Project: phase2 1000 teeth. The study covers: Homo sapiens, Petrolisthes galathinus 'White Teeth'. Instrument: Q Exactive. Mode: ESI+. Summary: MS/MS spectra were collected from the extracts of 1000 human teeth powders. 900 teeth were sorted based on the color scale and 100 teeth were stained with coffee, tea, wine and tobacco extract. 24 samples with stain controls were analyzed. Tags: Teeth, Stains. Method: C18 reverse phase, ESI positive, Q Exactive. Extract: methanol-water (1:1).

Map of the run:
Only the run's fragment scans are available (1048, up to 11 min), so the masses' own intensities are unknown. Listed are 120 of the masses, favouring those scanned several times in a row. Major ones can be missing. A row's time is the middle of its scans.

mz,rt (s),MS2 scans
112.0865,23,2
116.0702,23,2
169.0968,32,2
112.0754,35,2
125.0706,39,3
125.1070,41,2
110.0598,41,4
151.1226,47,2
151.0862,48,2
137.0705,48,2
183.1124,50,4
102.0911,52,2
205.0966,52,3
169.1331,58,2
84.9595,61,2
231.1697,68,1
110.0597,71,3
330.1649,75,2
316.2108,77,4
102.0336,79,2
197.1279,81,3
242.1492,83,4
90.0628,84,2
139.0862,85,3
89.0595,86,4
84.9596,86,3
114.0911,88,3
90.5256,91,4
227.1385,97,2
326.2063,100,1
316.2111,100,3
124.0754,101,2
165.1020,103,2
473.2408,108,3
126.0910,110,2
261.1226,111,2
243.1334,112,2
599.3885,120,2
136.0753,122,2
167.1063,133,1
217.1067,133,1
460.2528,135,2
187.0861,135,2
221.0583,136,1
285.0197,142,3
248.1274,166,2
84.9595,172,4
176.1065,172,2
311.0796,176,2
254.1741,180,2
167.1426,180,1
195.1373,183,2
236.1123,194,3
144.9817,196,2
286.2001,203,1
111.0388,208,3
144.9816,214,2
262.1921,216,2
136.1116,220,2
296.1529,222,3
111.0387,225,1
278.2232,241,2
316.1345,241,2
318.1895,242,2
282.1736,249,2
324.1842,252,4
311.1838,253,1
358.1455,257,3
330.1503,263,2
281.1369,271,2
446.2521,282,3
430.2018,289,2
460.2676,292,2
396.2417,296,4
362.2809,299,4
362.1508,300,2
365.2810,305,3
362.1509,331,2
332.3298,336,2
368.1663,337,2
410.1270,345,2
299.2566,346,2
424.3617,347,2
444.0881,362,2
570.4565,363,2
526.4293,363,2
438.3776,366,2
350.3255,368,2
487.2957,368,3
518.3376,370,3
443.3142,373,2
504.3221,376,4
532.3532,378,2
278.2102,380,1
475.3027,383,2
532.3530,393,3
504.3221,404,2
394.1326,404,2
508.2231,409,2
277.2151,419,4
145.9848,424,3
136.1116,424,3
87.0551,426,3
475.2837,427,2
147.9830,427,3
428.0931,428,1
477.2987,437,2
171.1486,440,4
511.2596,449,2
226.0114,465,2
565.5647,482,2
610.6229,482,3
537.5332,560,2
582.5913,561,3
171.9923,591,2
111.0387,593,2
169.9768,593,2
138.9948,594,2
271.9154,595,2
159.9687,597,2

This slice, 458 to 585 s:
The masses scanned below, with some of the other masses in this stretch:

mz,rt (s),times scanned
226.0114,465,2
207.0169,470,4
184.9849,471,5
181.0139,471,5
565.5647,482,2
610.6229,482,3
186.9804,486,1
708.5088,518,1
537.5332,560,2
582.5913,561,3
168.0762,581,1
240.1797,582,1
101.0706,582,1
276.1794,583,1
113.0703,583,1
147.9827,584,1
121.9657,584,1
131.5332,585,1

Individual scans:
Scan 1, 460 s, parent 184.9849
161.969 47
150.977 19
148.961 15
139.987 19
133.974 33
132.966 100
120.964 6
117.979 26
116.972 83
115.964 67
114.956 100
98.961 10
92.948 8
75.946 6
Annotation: Reads as inorganic or metal-containing ion. Estimated probability 0.80.

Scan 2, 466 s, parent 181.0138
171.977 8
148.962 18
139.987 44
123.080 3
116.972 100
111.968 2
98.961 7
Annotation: Reads as inorganic or metal-containing ion. Estimated probability 0.80.

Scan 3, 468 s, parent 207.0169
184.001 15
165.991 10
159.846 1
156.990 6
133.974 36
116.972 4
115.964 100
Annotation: Reads as inorganic or metal-containing ion. A better scan would help confirm this. Estimated probability 0.78.

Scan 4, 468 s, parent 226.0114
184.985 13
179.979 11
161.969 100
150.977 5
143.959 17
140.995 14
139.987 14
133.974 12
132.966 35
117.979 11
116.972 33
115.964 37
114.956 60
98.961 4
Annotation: Reads as inorganic or metal-containing ion. Estimated probability 0.80.

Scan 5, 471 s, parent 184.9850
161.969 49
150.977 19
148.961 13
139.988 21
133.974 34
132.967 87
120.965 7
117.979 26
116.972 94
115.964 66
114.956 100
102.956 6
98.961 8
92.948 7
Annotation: Reads as inorganic or metal-containing ion. Estimated probability 0.80.

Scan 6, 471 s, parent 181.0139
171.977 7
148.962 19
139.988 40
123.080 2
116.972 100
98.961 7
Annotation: Reads as inorganic or metal-containing ion. Estimated probability 0.80.

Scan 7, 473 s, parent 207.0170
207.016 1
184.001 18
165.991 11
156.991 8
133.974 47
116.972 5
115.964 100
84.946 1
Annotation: Reads as inorganic or metal-containing ion. A better scan would help confirm this. Estimated probability 0.78.

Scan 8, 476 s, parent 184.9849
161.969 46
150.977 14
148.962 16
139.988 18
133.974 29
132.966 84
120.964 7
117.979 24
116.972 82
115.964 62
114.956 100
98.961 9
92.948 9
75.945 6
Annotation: Reads as inorganic or metal-containing ion. Estimated probability 0.80.

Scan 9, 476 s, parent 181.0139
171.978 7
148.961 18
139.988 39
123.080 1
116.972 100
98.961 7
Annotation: Reads as inorganic or metal-containing ion. Estimated probability 0.80.

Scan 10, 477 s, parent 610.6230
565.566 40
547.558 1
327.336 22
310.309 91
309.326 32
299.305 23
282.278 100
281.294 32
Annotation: Precursor loses C2H7N to 565.566. Ranked ion formulas (unconfirmed): C38H80N3O2+ 0.82. The first would be C38H79N3O2 as [M+H]+. Assuming C38H80N3O2+: peaks explained: 565.566 C36H73N2O2+, 327.336 C20H43N2O+, 310.309 C20H40NO+, 309.326 C20H41N2+, 299.305 C18H39N2O+, 282.278 C18H36NO+, 281.294 C18H37N2+. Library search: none.

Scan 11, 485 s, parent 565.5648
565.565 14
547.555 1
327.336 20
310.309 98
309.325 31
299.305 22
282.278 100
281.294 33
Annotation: Composition C36H73N2O2+; not identified further. Estimated probability 1.00. Likely class: Fatty Acyls.
Peaks: 281.294 = C18H37N2+ | 282.278 = C18H36NO+ | 299.305 = C18H39N2O+ | 309.325 = C20H41N2+ | 310.309 = C20H40NO+ | 327.336 = C20H43N2O+ | 565.565 = C36H73N2O2+ (precursor)

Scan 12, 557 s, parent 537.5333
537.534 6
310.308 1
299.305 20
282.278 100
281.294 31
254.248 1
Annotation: Composition C34H69N2O2+; not identified further. Estimated probability 1.00.
Peaks: 281.294 = C18H37N2+ | 282.278 = C18H36NO+ | 299.305 = C18H39N2O+ | 537.534 = C34H69N2O2+ (precursor)

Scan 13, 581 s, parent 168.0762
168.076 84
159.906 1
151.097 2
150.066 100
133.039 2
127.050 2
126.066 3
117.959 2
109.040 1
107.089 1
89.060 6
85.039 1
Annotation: C7H10N3O2+; most likely C7H9N3O2 as [M+H]+. No structure assigned. Estimated probability 0.93.
Peaks: 150.066 = C7H8N3O+ loss of H2O | 168.076 = C7H10N3O2+ (precursor)
Possible structures for C7H9N3O2 [M+H]+ (probability): N-(6-methoxypyrimidin-4-yl)acetamide, COc1cc(NC(C)=O)ncn1 0.06 | CC(=O)c1c(N)nc(C)[nH]c1=O (in silico) 0.04 | N-(2-methyl-6-oxo-1H-pyrimidin-4-yl)acetamide, CC(=O)Nc1cc(=O)[nH]c(C)n1 (in silico) 0.03 | something else 0.87

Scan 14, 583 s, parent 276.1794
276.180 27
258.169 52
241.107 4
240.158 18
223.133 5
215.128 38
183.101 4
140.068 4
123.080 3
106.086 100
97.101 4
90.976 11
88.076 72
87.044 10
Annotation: C13H26NO5+; most likely C13H25NO5 as [M+H]+. No structure assigned. Estimated probability 0.98.
Peaks: 87.044 = C4H7O2+ loss of C9H19NO3 | 88.076 = C4H10NO+ loss of C9H16O4 | 106.086 = C4H12NO2+ loss of C9H14O3 | 215.128 = C11H19O4+ loss of C2H7NO | 223.133 = C13H19O3+ loss of 2 H2O + NH3 | 240.158 = C13H22NO3+ loss of 2 H2O | 258.169 = C13H24NO4+ loss of H2O | 276.180 = C13H26NO5+ (precursor)
Possible structures for C13H25NO5 [M+H]+ (probability): O=C(O)CCCCCCCC(=O)OCCNCCO (in silico) 0.19 | O=C(O)CCCCCCCC(=O)N(CCO)CCO (in silico) 0.05 | something else 0.76

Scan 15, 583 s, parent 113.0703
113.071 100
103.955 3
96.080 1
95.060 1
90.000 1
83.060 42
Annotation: Composition C5H9N2O+; not identified further. Estimated probability 1.00.
Peaks: 83.060 = C4H7N2+ loss of CH2O | 113.071 = C5H9N2O+ (precursor)
Possible structures for C5H8N2O [M+H]+ (probability): 2H-pyrimidin-1-ylmethanol, OCN1C=CC=NC1 0.18 | N#CCCN1COC1 (in silico) 0.03 | something else 0.79

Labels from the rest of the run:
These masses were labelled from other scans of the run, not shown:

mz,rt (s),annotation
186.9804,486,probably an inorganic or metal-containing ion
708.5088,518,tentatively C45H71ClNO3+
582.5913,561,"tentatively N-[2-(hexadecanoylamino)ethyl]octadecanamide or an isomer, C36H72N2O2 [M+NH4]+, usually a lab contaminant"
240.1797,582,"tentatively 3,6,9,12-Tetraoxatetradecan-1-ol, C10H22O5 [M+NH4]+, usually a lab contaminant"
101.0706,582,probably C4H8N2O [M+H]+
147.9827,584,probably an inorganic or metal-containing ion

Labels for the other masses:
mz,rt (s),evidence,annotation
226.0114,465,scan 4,probably an inorganic or metal-containing ion
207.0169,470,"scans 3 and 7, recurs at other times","probably an inorganic or metal-containing ion (perhaps background, or a peak's tail)"
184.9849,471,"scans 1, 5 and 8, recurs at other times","probably an inorganic or metal-containing ion (perhaps background, or a peak's tail)"
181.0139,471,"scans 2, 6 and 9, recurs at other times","probably an inorganic or metal-containing ion (perhaps background, or a peak's tail)"
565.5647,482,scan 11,C36H73N2O2+
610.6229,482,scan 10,unlabelled
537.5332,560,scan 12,C34H69N2O2+
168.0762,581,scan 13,probably C7H9N3O2 [M+H]+
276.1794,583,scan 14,probably C13H25NO5 [M+H]+
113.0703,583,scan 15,C5H9N2O+
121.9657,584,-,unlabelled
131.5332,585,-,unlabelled